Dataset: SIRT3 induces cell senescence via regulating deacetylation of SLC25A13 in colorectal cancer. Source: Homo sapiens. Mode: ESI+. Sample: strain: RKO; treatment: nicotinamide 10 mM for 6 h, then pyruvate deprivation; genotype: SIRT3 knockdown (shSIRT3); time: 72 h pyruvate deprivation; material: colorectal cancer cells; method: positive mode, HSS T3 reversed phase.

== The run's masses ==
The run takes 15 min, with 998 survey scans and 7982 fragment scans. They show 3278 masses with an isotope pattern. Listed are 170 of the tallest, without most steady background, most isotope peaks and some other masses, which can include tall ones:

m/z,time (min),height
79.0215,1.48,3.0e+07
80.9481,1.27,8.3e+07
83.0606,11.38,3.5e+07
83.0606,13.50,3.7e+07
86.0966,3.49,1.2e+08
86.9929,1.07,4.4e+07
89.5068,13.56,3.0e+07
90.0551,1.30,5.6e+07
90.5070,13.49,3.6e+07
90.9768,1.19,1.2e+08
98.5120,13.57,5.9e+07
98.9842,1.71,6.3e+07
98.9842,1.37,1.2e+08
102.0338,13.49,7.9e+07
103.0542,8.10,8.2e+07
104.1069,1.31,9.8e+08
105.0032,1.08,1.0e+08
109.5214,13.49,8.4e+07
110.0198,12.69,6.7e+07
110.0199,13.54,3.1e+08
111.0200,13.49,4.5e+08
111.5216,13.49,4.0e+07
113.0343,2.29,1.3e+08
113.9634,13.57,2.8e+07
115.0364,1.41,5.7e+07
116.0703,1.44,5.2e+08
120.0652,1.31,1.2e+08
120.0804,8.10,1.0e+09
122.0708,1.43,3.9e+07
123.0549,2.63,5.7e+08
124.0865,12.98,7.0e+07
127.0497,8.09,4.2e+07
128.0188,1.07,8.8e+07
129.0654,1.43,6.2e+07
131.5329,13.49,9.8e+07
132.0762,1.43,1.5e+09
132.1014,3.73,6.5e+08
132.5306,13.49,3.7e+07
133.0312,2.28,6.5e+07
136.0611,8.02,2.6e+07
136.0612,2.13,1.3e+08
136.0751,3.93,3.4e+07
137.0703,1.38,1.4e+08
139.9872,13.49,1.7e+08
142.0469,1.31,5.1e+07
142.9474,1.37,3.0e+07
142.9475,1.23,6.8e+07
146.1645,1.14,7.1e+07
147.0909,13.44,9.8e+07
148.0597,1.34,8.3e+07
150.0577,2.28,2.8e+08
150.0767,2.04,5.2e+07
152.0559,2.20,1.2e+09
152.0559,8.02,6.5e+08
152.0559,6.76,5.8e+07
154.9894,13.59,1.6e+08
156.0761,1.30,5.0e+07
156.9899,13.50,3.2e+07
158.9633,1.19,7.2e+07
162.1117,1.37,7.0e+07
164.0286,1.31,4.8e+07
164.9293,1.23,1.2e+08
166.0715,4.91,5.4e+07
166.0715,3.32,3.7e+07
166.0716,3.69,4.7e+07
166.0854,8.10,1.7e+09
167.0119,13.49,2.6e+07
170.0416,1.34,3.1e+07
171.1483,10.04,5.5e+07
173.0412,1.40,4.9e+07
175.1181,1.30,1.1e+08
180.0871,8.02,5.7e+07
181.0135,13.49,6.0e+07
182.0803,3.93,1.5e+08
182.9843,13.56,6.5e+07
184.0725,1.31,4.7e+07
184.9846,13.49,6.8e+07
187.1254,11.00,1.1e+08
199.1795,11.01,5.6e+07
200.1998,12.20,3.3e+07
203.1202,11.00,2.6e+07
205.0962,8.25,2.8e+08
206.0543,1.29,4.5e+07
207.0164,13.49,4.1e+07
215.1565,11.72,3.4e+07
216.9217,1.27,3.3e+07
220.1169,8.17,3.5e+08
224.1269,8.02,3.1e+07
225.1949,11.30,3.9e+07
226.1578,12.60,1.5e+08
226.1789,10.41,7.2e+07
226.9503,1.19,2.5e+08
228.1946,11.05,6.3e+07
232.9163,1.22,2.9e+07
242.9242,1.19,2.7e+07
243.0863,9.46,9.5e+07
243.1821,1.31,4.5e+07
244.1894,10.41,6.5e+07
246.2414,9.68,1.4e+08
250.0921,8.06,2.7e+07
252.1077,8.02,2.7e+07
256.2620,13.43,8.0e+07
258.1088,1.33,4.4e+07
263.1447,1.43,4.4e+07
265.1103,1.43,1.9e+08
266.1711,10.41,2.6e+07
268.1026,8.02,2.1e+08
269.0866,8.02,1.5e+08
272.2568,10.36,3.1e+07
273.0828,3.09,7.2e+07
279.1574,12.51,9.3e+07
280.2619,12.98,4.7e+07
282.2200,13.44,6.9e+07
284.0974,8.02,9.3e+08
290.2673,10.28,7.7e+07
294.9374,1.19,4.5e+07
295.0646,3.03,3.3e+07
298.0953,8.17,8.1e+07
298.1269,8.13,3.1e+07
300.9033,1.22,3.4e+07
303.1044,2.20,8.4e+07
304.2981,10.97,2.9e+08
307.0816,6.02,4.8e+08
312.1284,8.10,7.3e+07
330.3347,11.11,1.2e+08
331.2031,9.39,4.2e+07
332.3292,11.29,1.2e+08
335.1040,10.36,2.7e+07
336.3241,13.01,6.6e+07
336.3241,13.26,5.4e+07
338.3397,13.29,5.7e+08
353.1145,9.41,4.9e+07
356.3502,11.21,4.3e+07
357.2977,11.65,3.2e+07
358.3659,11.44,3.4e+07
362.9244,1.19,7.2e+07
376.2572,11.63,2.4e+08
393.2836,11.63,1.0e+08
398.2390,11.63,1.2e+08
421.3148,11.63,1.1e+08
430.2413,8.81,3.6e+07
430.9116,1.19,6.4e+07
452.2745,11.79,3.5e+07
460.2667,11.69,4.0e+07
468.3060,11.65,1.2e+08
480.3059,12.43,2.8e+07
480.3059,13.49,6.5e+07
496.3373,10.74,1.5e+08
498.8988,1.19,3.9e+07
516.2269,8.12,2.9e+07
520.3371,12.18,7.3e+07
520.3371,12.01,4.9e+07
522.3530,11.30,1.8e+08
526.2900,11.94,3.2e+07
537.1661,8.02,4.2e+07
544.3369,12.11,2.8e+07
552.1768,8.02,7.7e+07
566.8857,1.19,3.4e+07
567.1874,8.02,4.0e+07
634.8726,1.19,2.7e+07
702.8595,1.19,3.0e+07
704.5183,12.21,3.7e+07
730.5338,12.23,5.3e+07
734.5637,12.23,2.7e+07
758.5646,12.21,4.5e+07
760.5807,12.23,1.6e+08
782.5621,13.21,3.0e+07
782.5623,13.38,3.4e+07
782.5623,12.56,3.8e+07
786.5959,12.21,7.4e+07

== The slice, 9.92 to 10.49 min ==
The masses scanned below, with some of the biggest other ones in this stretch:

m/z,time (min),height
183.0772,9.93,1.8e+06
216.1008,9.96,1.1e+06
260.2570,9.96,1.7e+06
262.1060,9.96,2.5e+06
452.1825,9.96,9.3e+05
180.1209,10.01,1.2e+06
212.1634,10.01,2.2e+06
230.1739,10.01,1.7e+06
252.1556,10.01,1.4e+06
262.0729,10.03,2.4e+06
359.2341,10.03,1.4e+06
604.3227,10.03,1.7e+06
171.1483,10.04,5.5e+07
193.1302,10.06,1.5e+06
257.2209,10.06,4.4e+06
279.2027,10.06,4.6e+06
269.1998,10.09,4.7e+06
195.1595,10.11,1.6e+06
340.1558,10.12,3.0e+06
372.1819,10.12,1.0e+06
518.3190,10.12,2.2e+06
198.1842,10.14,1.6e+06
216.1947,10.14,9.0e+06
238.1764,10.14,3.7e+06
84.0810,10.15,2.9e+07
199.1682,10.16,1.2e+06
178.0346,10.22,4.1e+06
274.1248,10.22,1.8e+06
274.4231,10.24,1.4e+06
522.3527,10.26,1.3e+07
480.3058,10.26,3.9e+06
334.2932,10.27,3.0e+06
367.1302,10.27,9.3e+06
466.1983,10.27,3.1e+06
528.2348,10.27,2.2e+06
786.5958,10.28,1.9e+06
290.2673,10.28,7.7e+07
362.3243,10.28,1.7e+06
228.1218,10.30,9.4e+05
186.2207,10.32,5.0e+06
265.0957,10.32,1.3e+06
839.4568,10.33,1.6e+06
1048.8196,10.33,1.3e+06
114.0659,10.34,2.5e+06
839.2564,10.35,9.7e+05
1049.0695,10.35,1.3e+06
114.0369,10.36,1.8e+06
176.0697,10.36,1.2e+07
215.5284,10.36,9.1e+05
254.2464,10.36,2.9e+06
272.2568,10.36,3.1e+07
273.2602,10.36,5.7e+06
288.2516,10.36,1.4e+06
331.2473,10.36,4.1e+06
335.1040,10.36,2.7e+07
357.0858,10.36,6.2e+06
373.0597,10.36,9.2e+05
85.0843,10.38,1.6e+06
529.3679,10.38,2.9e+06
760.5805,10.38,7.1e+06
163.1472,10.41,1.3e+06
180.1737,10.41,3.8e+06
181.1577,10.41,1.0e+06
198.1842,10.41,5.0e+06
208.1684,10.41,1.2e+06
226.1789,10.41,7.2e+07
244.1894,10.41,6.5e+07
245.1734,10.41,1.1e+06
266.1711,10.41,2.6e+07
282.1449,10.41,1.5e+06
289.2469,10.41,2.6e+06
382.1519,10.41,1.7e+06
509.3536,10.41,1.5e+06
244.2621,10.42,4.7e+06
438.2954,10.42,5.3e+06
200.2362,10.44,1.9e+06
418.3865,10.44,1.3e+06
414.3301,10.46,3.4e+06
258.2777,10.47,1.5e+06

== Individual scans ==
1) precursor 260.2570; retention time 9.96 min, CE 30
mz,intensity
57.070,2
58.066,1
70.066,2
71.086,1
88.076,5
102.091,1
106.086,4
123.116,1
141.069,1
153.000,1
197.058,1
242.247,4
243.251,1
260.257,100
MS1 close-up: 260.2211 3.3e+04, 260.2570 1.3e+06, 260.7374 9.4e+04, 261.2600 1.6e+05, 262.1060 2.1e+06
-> The ion is C15H34NO2+. Confidence 1.00. Class: Fatty Acyls.
Peak formulas, by exact mass:
- 57.070: C4H9+
- 71.086: C5H11+ (loss of C10H23NO2)
- 123.116: C9H15+
- 242.247: C15H32NO+ (loss of H2O)
- 260.257: C15H34NO2+ precursor

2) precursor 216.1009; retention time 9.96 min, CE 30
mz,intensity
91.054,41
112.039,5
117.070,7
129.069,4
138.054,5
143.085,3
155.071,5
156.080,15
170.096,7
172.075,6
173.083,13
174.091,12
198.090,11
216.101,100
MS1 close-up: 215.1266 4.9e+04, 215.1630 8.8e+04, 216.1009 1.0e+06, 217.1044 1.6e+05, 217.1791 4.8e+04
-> The ion is C13H14NO2+. Confidence 0.99.
Peak formulas, by exact mass:
- 91.054: C7H7+ (loss of C6H7NO2)
- 112.039: C5H6NO2+ (loss of C8H8)
- 117.070: C9H9+ (loss of C4H5NO2)
- 129.069: C10H9+ (loss of C3H5NO2)
- 138.054: C7H8NO2+ (loss of C6H6)
- 143.085: C11H11+ (loss of C2H3NO2)
- 156.080: C11H10N+ (loss of C2H4O2)
- 170.096: C12H12N+ (loss of CH2O2)
- 172.075: C11H10NO+ (loss of C2H4O)
- 173.083: C11H11NO+•
- 174.091: C11H12NO+ (loss of C2H2O)
- 198.090: C13H12NO+ (loss of H2O)
- 216.101: C13H14NO2+ precursor

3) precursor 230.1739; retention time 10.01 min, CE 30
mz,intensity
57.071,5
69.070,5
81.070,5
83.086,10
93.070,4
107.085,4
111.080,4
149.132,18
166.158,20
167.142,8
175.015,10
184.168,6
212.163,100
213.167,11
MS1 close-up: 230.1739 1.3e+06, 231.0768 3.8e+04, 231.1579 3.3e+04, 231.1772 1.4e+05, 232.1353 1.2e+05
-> Ion C12H24NO3+, likely [M+H]+ of C12H23NO3; structure open. Confidence 0.97. Class: Fatty Acyls.
Peak formulas, by exact mass:
- 57.071: C4H9+ (loss of C8H15NO3)
- 69.070: C5H9+ (loss of C7H15NO3)
- 81.070: C6H9+ (loss of C6H15NO3)
- 83.086: C6H11+ (loss of C6H13NO3)
- 93.070: C7H9+
- 107.085: C8H11+
- 111.080: C7H11O+ (loss of C5H13NO2)
- 149.132: C11H17+
- 166.158: C11H20N+ (loss of CH2O2 + H2O)
- 167.142: C11H19O+ (loss of CH5NO2)
- 184.168: C11H22NO+ (loss of CH2O2)
- 212.163: C12H22NO2+ (loss of H2O)
Candidates for C12H23NO3 [M+H]+, with the chance of each:
- 12-amino-12-oxododecanoic acid, NC(=O)CCCCCCCCCCC(=O)O (in silico) 0.21
- none of these 0.79

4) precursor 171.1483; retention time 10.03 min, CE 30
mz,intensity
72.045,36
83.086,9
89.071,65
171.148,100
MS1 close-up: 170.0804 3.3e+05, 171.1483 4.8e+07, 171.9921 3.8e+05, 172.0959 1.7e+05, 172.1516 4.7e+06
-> Ion C9H19N2O+, likely [M+H]+ of C9H18N2O; structure open. Confidence 0.91.
Peak formulas, by exact mass:
- 72.045: C3H6NO+ (loss of C6H13N)
- 83.086: C6H11+ (loss of C3H8N2O)
- 89.071: C3H9N2O+ (loss of C6H10)
- 171.148: C9H19N2O+ precursor
Candidates for C9H18N2O [M+H]+, with the chance of each:
- 3-Cyclohexyl-1,1-dimethylurea, CN(C)C(=O)NC1CCCCC1 0.28
- none of these 0.72

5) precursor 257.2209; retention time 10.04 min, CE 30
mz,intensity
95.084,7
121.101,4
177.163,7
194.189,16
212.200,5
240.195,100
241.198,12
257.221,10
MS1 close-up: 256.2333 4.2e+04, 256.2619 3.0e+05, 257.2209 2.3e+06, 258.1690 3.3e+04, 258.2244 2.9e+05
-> Ion C14H29N2O2+, likely [M+H]+ of C14H28N2O2; structure open. Confidence 0.79. Class: Fatty Acyls.
Peak formulas, by exact mass:
- 121.101: C9H13+
- 177.163: C13H21+
- 194.189: C13H24N+ (loss of CH5NO2)
- 212.200: C13H26NO+ (loss of CH3NO)
- 240.195: C14H26NO2+ (loss of NH3)
- 257.221: C14H29N2O2+ precursor
Candidates, with the chance of each:
- tetradecanediamide, NC(=O)CCCCCCCCCCCCC(N)=O as [M+H]+ 0.44
- 13-cyanotridecanoic acid, N#CCCCCCCCCCCCCC(=O)O as [M+NH4]+ 0.07
- none of these 0.49

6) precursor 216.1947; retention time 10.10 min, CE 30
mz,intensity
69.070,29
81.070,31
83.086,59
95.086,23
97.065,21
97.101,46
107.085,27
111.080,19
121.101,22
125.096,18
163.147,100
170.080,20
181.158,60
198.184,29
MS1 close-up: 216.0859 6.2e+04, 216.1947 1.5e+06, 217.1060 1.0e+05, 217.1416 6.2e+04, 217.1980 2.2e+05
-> The ion is C12H26NO2+. Confidence 1.00. Class: Fatty Acyls.
Peak formulas, by exact mass:
- 69.070: C5H9+ (loss of C7H17NO2)
- 81.070: C6H9+
- 83.086: C6H11+ (loss of C6H15NO2)
- 95.086: C7H11+
- 97.065: C6H9O+
- 97.101: C7H13+ (loss of C5H13NO2)
- 107.085: C8H11+
- 111.080: C7H11O+
- 121.101: C9H13+
- 163.147: C12H19+ (loss of 2 H2O + NH3)
- 181.158: C12H21O+ (loss of H2O + NH3)
- 198.184: C12H24NO+ (loss of H2O)

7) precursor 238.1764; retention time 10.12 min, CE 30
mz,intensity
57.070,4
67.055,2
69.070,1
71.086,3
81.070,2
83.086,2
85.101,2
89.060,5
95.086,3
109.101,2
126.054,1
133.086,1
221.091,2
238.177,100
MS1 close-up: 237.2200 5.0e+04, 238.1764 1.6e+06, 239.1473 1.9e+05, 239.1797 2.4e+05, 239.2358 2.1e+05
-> Elutes with scan 6, and together they fit one molecule, C12H25NO2, as [M+H]+ there and [M+Na]+ here. That would make the ion C12H25NNaO2+.
Peak formulas, by exact mass:
- 57.070: C4H9+ (loss of C8H16NNaO2)
- 67.055: C5H7+
- 69.070: C5H9+ (loss of C7H16NNaO2)
- 71.086: C5H11+ (loss of C7H14NNaO2)
- 81.070: C6H9+
- 83.086: C6H11+ (loss of C6H14NNaO2)
- 85.101: C6H13+ (loss of C6H12NNaO2)
- 95.086: C7H11+
- 109.101: C8H13+
- 238.177: C12H25NNaO2+ precursor

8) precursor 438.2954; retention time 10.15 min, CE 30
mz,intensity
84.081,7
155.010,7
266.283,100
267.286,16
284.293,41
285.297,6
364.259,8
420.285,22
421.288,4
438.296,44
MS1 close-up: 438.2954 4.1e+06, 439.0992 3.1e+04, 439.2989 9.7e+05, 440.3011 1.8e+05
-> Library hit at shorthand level: LPE O-16:1 | C21H44NO6P | [M+H]+. Class: ether lysophosphatidylethanolamine.
Peak formulas, by exact mass:
- 84.081: C5H10N+
- 155.010: C3H8O5P+
- 266.283: C18H36N+ (loss of C3H9O6P)
- 284.293: C18H38NO+ (loss of C3H7O5P)
- 364.259: C18H39NO4P+ (loss of C3H6O2)
- 420.285: C21H43NO5P+ (loss of H2O)
- 438.296: C21H45NO6P+ precursor

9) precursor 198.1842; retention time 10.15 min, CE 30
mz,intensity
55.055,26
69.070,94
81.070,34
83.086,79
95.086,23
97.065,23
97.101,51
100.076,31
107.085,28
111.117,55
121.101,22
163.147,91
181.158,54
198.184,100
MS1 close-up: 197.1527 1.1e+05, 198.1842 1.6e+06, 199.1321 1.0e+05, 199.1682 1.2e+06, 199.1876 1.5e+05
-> Comes out with scan 6, and together they fit one molecule, C12H25NO2, as [M+H]+ there and [M+H-H2O]+ here. That would make the ion C12H24NO+.
Peak formulas, by exact mass:
- 55.055: C4H7+ (loss of C8H17NO)
- 69.070: C5H9+ (loss of C7H15NO)
- 81.070: C6H9+ (loss of C6H15NO)
- 83.086: C6H11+ (loss of C6H13NO)
- 95.086: C7H11+ (loss of C5H13NO)
- 97.065: C6H9O+ (loss of C6H15N)
- 97.101: C7H13+ (loss of C5H11NO)
- 100.076: C5H10NO+ (loss of C7H14)
- 107.085: C8H11+
- 111.117: C8H15+ (loss of C4H9NO)
- 121.101: C9H13+
- 163.147: C12H19+ (loss of H2O + NH3)
- 181.158: C12H21O+ (loss of NH3)
- 198.184: C12H24NO+ precursor

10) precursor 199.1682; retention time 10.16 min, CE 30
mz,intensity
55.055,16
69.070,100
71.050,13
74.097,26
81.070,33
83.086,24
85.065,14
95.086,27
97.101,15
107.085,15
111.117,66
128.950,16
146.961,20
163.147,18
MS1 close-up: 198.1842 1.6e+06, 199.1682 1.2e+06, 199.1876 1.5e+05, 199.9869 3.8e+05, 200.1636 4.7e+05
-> The ion is C12H23O2+. Confidence 1.00.
Peak formulas, by exact mass:
- 55.055: C4H7+ (loss of C8H16O2)
- 69.070: C5H9+ (loss of C7H14O2)
- 71.050: C4H7O+ (loss of C8H16O)
- 81.070: C6H9+ (loss of C6H14O2)
- 83.086: C6H11+ (loss of C6H12O2)
- 85.065: C5H9O+ (loss of C7H14O)
- 95.086: C7H11+ (loss of C5H12O2)
- 97.101: C7H13+ (loss of C5H10O2)
- 107.085: C8H11+
- 111.117: C8H15+ (loss of C4H8O2)
- 163.147: C12H19+ (loss of 2 H2O)

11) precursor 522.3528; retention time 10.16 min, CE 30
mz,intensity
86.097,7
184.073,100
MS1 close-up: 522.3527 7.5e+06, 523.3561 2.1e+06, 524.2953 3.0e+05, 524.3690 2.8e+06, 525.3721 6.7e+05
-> The ion is C26H53NO7P+. Confidence 1.00. Class: Glycerophospholipids.
Peak formulas, by exact mass:
- 86.097: C5H12N+
- 184.073: C5H15NO4P+

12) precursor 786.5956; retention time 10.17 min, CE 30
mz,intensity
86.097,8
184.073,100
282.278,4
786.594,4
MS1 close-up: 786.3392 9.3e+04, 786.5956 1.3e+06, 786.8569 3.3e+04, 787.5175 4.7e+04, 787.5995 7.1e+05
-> Fragments are those of a phosphatidylcholine. Mass fits PC 36:2, C44H84NO8P, as [M+H]+.
Peak formulas, by exact mass:
- 86.097: C5H12N+
- 184.073: C5H15NO4P+
- 282.278: C18H36NO+
- 786.594: C44H85NO8P+ precursor

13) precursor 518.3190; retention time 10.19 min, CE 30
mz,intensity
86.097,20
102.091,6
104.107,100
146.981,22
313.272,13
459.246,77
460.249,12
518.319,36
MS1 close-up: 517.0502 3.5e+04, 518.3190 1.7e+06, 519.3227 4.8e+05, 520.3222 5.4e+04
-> Lipid LPC 16:0 (C24H50NO7P, [M+Na]+), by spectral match. Class: lysophosphatidylcholine.
Peak formulas, by exact mass:
- 86.097: C5H12N+
- 104.107: C5H14NO+
- 146.981: C2H5NaO4P+
- 313.272: C19H37O3+
- 459.246: C21H41NaO7P+ (loss of C3H9N)
- 518.319: C24H50NNaO7P+ precursor

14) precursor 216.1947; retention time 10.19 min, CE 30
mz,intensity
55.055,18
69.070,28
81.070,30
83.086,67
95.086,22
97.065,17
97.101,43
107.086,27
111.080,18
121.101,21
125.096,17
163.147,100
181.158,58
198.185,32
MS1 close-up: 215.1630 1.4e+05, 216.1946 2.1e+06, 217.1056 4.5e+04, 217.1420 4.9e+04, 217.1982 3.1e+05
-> The ion is C12H26NO2+. Confidence 1.00. Class: Fatty Acyls.
Peak formulas, by exact mass:
- 55.055: C4H7+ (loss of C8H19NO2)
- 69.070: C5H9+ (loss of C7H17NO2)
- 81.070: C6H9+
- 83.086: C6H11+ (loss of C6H15NO2)
- 95.086: C7H11+
- 97.065: C6H9O+
- 97.101: C7H13+ (loss of C5H13NO2)
- 107.086: C8H11+
- 111.080: C7H11O+
- 121.101: C9H13+
- 163.147: C12H19+ (loss of 2 H2O + NH3)
- 181.158: C12H21O+ (loss of H2O + NH3)
- 198.185: C12H24NO+ (loss of H2O)

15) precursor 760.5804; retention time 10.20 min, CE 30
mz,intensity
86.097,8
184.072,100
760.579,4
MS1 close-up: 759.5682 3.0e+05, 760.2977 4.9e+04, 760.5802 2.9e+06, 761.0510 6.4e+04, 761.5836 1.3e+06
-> Lipid: PC 34:1 (C42H82NO8P, [M+H]+).
Peak formulas, by exact mass:
- 86.097: C5H12N+
- 184.072: C5H15NO4P+
- 760.579: C42H83NO8P+ precursor

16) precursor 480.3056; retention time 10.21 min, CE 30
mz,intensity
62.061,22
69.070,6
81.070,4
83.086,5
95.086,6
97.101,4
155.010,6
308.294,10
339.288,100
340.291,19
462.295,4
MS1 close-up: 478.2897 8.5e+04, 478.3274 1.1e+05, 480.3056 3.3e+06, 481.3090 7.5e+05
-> Fragments are those of a lysophosphatidylethanolamine. Mass fits LPE 18:1, C23H46NO7P, as [M+H]+.
Peak formulas, by exact mass:
- 62.061: C2H8NO+
- 69.070: C5H9+
- 81.070: C6H9+
- 83.086: C6H11+
- 95.086: C7H11+
- 97.101: C7H13+
- 155.010: C3H8O5P+
- 308.294: C20H38NO+ (loss of C3H9O6P)
- 339.288: C21H39O3+ (loss of C2H8NO4P)

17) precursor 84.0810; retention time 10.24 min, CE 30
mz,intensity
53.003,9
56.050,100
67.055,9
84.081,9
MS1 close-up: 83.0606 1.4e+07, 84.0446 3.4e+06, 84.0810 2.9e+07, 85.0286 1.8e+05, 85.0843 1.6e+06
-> The ion is C5H10N+. Confidence 0.91.
Peak formulas, by exact mass:
- 56.050: C3H6N+ (loss of C2H4)
- 67.055: C5H7+ (loss of NH3)
- 84.081: C5H10N+ precursor
Candidates for C5H9N [M+H]+, with the chance of each:
- Pentanenitrile, CCCCC#N 0.31
- 2-methyl-3-methylideneazetidine, C=C1CNC1C 0.04
- none of these 0.65

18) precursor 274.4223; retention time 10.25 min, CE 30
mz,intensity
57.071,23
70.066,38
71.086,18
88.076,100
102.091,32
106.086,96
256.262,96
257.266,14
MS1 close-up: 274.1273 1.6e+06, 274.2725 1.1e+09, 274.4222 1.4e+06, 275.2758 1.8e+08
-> Fragments with one fitting formula: 70.066 C4H8N+. No formula scored well. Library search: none. The spectrum may be mixed.

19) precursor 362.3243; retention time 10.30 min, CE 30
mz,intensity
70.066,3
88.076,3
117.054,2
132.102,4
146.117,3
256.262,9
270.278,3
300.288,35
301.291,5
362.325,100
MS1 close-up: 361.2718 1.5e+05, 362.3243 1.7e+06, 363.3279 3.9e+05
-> The ion is C20H44NO4+. Confidence 1.00. Class: Organonitrogen compounds.
Peak formulas, by exact mass:
- 70.066: C4H8N+
- 88.076: C4H10NO+
- 117.054: C5H9O3+
- 132.102: C6H14NO2+
- 146.117: C7H16NO2+
- 270.278: C17H36NO+ (loss of C3H8O3)
- 300.288: C18H38NO2+ (loss of C2H6O2)
- 362.325: C20H44NO4+ precursor

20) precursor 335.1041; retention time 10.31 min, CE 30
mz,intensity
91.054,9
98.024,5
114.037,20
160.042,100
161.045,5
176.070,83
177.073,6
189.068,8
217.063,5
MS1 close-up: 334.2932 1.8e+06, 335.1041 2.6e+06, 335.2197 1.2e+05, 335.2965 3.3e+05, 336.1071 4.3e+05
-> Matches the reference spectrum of Penicillin G. Formula C16H18N2O4S, ion [M+H]+, structure CC1(C)SC2C(NC(=O)Cc3ccccc3)C(=O)N2C1C(=O)O. (Organic acids and derivatives > Carboxylic acids and derivatives).
Peak formulas, by exact mass:
- 91.054: C7H7+ benzyl/tropylium
- 98.024: C4H4NO2+
- 114.037: C5H8NS+
- 160.042: C6H10NO2S+ (loss of C10H9NO2)
- 176.070: C10H10NO2+ (loss of C6H9NO2S)
- 189.068: C7H13N2O2S+ (loss of C9H6O2)
- 217.063: C8H13N2O3S+ (*NC1C(=O)N2C1SC(C)(C)C2C(=O)O)

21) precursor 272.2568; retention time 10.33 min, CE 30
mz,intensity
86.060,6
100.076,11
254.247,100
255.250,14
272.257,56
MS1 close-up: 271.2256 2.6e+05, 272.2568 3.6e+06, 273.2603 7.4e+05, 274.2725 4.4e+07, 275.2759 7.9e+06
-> The ion is C16H34NO2+. May be an in-source fragment. Confidence 1.00.
Peak formulas, by exact mass:
- 86.060: C4H8NO+ (loss of C12H26O)
- 100.076: C5H10NO+ (loss of C11H24O)
- 254.247: C16H32NO+ (loss of H2O)
- 272.257: C16H34NO2+ precursor

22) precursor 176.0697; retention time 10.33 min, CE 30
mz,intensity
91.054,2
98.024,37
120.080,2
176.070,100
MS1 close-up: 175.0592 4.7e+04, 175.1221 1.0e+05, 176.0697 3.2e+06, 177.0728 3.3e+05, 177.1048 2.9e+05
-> Comes out with scan 20, whose fragments include this mass, so it may be a piece formed before the scan. From this scan alone: The ion is C10H10NO2+. May be an in-source fragment. Confidence 0.99.
Peak formulas, by exact mass:
- 91.054: C7H7+ (loss of C3H3NO2)
- 98.024: C4H4NO2+ (loss of C6H6)
- 120.080: C8H10N+ (loss of C2O2)
- 176.070: C10H10NO2+ precursor

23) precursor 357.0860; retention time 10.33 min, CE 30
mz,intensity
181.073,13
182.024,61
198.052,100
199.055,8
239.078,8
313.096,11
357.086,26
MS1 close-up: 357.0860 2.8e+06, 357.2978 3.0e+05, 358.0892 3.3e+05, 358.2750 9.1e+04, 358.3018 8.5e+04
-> Comes out with scan 20, and together they fit one molecule, C16H18N2O4S, as [M+H]+ there and [M+Na]+ here. [M+Na]+ of C16H18N2O4S; a weak lead is Penicillin G, CC1(C)SC2C(NC(=O)Cc3ccccc3)C(=O)N2C1C(=O)O or something close to it. Confidence 0.53.
Peak formulas, by exact mass:
- 181.073: C10H10N2Na+ (loss of C6H8O4S)
- 198.052: C10H9NNaO2+ (loss of C6H9NO2S)
- 239.078: C12H12N2NaO2+ (loss of C4H6O2S)
- 357.086: C16H18N2NaO4S+ precursor

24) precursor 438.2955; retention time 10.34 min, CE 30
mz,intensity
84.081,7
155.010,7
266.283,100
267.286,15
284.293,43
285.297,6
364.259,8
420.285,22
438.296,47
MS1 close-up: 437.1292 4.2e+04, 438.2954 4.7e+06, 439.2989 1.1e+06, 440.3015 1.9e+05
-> The ion is C21H45NO6P+.

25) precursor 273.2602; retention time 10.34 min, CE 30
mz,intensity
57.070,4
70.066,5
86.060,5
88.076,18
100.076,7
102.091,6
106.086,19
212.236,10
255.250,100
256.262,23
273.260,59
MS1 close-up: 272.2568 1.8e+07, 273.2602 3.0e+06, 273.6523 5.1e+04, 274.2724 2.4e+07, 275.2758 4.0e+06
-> The ion is C16H34NO2+. The selected precursor is its M+1 isotope peak.

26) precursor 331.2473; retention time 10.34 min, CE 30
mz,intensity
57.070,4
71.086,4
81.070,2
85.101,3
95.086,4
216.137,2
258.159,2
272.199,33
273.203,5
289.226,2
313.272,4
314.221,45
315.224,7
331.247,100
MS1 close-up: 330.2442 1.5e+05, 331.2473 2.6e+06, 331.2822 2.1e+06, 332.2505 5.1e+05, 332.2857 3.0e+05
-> Neutral losses: NH3 to 314.221. Fragments with one fitting formula: 95.086 C7H11+, 85.101 C6H13+, 71.086 C5H11+. No formula scored well. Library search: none.

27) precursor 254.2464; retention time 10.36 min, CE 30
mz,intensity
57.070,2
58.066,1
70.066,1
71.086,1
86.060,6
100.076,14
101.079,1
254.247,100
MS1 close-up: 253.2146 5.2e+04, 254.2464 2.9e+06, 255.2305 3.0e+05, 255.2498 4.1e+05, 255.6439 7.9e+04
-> Comes out with scan 21, which has this ion among its fragments, so it may be a piece formed before the scan. From this scan alone: The ion is C16H32NO+. Confidence 0.99.
Peak formulas, by exact mass:
- 57.070: C4H9+ (loss of C12H23NO)
- 58.066: C3H8N+ (loss of C13H24O)
- 70.066: C4H8N+ (loss of C12H24O)
- 71.086: C5H11+ (loss of C11H21NO)
- 86.060: C4H8NO+ (loss of C12H24)
- 100.076: C5H10NO+ (loss of C11H22)
- 254.247: C16H32NO+ precursor

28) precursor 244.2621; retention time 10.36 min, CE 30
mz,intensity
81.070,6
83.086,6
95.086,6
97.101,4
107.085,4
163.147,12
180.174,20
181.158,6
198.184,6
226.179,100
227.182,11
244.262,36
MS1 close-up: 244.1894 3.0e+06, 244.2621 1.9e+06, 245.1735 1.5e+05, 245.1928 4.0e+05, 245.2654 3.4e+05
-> The ion is C15H34NO+. This scan alone may not settle the call. Much of the strong signal is not assigned to this ion. The spectrum may be mixed.

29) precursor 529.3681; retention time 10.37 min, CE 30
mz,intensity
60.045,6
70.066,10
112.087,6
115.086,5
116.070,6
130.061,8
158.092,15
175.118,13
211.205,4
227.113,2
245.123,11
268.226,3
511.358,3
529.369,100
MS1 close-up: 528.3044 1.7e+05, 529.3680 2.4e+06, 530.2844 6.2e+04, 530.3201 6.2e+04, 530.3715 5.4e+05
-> Ion C25H49N6O6+, likely [M+H]+ of C25H48N6O6; structure open. Confidence 0.93.
Peak formulas, by exact mass:
- 60.045: C2H6NO+
- 70.066: C4H8N+
- 112.087: C5H10N3+
- 115.086: C5H11N2O+
- 116.070: C5H10NO2+
- 130.061: C4H8N3O2+
- 158.092: C6H12N3O2+
- 175.118: C6H15N4O2+
- 211.205: C14H27O+
- 227.113: C9H15N4O3+
- 245.123: C9H17N4O4+
- 268.226: C16H30NO2+
- 511.358: C25H47N6O5+ (loss of H2O)
- 529.369: C25H49N6O6+ precursor
Candidates for C25H48N6O6 [M+H]+, with the chance of each:
- CCCCCCCCCCCCCC(=O)NCC(=O)NC(CO)C(=O)NC(CCCNC(=N)N)C(=O)O (in silico) 0.22
- none of these 0.78

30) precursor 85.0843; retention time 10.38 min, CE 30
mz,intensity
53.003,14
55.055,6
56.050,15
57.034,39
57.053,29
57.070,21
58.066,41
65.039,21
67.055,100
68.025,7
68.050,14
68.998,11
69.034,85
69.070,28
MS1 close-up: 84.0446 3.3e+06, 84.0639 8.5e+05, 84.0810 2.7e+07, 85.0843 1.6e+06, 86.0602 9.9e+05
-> Neutral losses: C2H4 to 57.053. No formula scored well. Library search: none.

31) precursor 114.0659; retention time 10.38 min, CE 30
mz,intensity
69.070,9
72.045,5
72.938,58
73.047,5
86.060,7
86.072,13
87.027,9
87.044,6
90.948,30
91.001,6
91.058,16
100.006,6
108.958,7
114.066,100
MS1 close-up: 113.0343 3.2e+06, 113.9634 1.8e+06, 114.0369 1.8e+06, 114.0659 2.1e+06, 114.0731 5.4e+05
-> Ion formula probably C4H8N3O+. The call may need more than this one scan. The spectrum may be mixed.

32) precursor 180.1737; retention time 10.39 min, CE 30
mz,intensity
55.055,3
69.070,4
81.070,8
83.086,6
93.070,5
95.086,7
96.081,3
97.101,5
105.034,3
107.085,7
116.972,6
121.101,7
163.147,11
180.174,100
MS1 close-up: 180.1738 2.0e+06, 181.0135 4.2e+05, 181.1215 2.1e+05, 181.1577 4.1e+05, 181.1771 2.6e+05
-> The ion is C12H22N+. May be an in-source fragment. Confidence 1.00.
Peak formulas, by exact mass:
- 55.055: C4H7+ (loss of C8H15N)
- 69.070: C5H9+ (loss of C7H13N)
- 81.070: C6H9+ (loss of C6H13N)
- 83.086: C6H11+ (loss of C6H11N)
- 93.070: C7H9+ (loss of C5H13N)
- 95.086: C7H11+ (loss of C5H11N)
- 96.081: C6H10N+ (loss of C6H12)
- 97.101: C7H13+ (loss of C5H9N)
- 107.085: C8H11+ (loss of C4H11N)
- 121.101: C9H13+ (loss of C3H9N)
- 163.147: C12H19+ (loss of NH3)
- 180.174: C12H22N+ precursor

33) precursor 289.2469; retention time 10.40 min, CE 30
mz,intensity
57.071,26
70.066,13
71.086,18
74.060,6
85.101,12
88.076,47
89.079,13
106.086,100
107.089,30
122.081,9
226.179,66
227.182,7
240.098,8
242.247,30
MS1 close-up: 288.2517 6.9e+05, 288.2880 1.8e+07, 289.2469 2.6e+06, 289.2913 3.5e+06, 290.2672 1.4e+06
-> Ion formula probably C15H33N2O3+. Confidence 0.71. The spectrum may be mixed.
Peak formulas, by exact mass:
- 57.071: C4H9+
- 70.066: C4H8N+
- 71.086: C5H11+
- 74.060: C3H8NO+
- 85.101: C6H13+
- 88.076: C4H10NO+
- 106.086: C4H12NO2+ (loss of C11H21NO)
- 122.081: C4H12NO3+ (loss of C11H21N)
- 226.179: C13H24NO2+

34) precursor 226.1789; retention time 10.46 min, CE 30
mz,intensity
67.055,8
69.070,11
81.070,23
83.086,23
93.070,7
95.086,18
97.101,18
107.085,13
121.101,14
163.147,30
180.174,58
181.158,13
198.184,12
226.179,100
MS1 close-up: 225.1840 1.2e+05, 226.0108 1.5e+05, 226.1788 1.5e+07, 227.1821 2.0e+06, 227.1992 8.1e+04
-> The ion is C13H24NO2+. Confidence 1.00.
Peak formulas, by exact mass:
- 67.055: C5H7+ (loss of C8H17NO2)
- 69.070: C5H9+ (loss of C8H15NO2)
- 81.070: C6H9+ (loss of C7H15NO2)
- 83.086: C6H11+ (loss of C7H13NO2)
- 93.070: C7H9+ (loss of C6H15NO2)
- 95.086: C7H11+ (loss of C6H13NO2)
- 97.101: C7H13+ (loss of C6H11NO2)
- 107.085: C8H11+ (loss of C5H13NO2)
- 121.101: C9H13+ (loss of C4H11NO2)
- 163.147: C12H19+ (loss of CH5NO2)
- 180.174: C12H22N+ (loss of CH2O2)
- 181.158: C12H21O+ (loss of CH3NO)
- 198.184: C12H24NO+ (loss of CO)
- 226.179: C13H24NO2+ precursor

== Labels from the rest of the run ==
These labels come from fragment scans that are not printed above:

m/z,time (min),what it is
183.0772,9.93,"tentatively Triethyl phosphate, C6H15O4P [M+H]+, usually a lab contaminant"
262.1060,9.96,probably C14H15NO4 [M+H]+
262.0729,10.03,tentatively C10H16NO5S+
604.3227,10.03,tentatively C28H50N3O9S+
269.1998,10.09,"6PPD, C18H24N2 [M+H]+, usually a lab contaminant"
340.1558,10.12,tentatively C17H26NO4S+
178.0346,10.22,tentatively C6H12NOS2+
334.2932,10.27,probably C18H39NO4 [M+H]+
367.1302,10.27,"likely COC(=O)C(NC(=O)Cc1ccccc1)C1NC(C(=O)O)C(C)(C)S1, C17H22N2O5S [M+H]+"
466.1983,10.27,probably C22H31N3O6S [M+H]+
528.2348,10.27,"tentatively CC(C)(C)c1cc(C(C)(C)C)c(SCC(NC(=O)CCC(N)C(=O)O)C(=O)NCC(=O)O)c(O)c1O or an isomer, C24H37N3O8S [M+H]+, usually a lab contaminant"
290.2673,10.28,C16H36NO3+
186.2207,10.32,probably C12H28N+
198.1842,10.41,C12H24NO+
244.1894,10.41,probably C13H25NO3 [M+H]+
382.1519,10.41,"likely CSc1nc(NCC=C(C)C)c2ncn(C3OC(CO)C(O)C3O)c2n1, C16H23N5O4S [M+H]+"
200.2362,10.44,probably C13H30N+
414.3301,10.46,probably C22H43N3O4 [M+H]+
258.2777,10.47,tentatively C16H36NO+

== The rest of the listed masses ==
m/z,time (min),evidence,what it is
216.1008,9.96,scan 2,C13H14NO2+
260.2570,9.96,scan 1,C15H34NO2+
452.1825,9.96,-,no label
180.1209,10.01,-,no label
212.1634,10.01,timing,probably [M+H-H2O]+ of the molecule that gives 230.1739 (C12H23NO3)
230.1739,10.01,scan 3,probably C12H23NO3 [M+H]+
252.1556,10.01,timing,probably [M+Na]+ of the molecule that gives 230.1739 (C12H23NO3)
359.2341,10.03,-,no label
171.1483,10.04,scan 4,probably C9H18N2O [M+H]+
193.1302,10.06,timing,probably [M+Na]+ of the molecule that gives 171.1483 (C9H18N2O)
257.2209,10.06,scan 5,probably C14H28N2O2 [M+H]+
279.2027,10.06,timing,probably [M+Na]+ of the molecule that gives 257.2209 (C14H28N2O2)
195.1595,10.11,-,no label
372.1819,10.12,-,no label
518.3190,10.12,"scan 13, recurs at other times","putatively LPC 16:0, C24H50NO7P [M+Na]+ (perhaps background, or a peak's tail)"
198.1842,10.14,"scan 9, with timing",probably [M+H-H2O]+ of the molecule that gives 216.1947 (C12H25NO2)
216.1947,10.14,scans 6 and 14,"C12H26NO2+, which with 238.1764 and 198.1842 fits [M+H]+ of C12H25NO2"
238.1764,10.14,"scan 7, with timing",probably [M+Na]+ of the molecule that gives 216.1947 (C12H25NO2)
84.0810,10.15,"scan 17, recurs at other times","C5H10N+ (perhaps background, or a peak's tail)"
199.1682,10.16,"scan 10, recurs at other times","C12H23O2+ (perhaps background, or a peak's tail)"
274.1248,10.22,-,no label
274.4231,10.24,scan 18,no label
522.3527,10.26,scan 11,C26H53NO7P+
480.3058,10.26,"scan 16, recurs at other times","LPE 18:1, C23H46NO7P [M+H]+ (perhaps background, or a peak's tail)"
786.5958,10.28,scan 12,"PC 36:2, C44H84NO8P [M+H]+"
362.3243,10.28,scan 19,C20H44NO4+
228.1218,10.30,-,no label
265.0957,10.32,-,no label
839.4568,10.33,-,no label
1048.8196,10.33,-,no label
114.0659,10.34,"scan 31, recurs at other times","tentatively C4H8N3O+ (the spectrum may be mixed) (perhaps background, or a peak's tail)"
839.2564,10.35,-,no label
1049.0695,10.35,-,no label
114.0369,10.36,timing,probably an in-source fragment of the molecule that gives 335.1040 (putatively Penicillin G)
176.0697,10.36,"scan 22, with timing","C10H10NO2+, probably an in-source fragment of the molecule that gives 335.1040 (putatively Penicillin G)"
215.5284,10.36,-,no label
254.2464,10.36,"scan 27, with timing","C16H32NO+, probably an in-source fragment of the molecule that gives 272.2568 (C16H34NO2+)"
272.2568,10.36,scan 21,C16H34NO2+
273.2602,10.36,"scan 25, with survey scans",probably an isotope peak of 272.2568
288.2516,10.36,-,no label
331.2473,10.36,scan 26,no label
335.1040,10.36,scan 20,"putatively Penicillin G, C16H18N2O4S [M+H]+"
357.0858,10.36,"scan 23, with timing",probably [M+Na]+ of the molecule that gives 335.1040 (putatively Penicillin G)
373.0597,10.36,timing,probably [M+K]+ of the molecule that gives 335.1040 (putatively Penicillin G)
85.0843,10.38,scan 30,no label
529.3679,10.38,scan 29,probably C25H48N6O6 [M+H]+
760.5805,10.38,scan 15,"PC 34:1, C42H82NO8P [M+H]+"
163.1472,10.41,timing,probably [M+H-H2O]+ of the molecule that gives 198.1842 (C12H20O)
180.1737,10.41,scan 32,C12H22N+
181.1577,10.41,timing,probably [M+H]+ of the molecule that gives 198.1842 (C12H20O)
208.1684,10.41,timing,probably [M+H-2H2O]+ of the molecule that gives 244.1894 (C13H25NO3)
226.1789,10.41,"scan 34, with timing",probably [M+H-H2O]+ of the molecule that gives 244.1894 (C13H25NO3)
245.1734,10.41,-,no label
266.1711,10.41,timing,probably [M+Na]+ of the molecule that gives 244.1894 (C13H25NO3)
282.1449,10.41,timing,probably [M+K]+ of the molecule that gives 244.1894 (C13H25NO3)
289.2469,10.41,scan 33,tentatively C15H33N2O3+ (the spectrum may be mixed)
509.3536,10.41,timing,probably [2M+Na]+ of the molecule that gives 244.1894 (C13H25NO3)
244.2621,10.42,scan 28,probably C15H34NO+ (the spectrum may be mixed)
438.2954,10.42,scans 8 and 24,"putatively LPE O-16:1, C21H44NO6P [M+H]+"
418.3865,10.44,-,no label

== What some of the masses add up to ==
- At 10.01 min, 3 masses probably come from one molecule, C12H23NO3: 230.1739 [M+H]+, 252.1556 [M+Na]+ and 212.1634 [M+H-H2O]+.
- At 10.04 min, 2 masses probably come from one molecule, C9H18N2O: 171.1483 [M+H]+ and 193.1302 [M+Na]+.
- At 10.06 min, 2 masses probably come from one molecule, C14H28N2O2: 257.2209 [M+H]+ and 279.2027 [M+Na]+.
- At 10.14 min, 3 masses probably come from one molecule, C12H25NO2: 216.1947 [M+H]+, 238.1764 [M+Na]+ and 198.1842 [M+H-H2O]+.
- At 10.36 min, 5 masses probably come from one molecule, putatively Penicillin G (C16H18N2O4S): 335.1040 [M+H]+, 357.0858 [M+Na]+, 373.0597 [M+K]+, 114.0369 fragment and 176.0697 fragment.
- At 10.41 min, 6 masses probably come from one molecule, C13H25NO3: 244.1894 [M+H]+, 266.1711 [M+Na]+, 282.1449 [M+K]+, 226.1789 [M+H-H2O]+, 208.1684 [M+H-2H2O]+ and 509.3536 [2M+Na]+.
- At 10.41 min, 3 masses probably come from one molecule, C12H20O: 198.1842 [M+NH4]+, 181.1577 [M+H]+ and 163.1472 [M+H-H2O]+.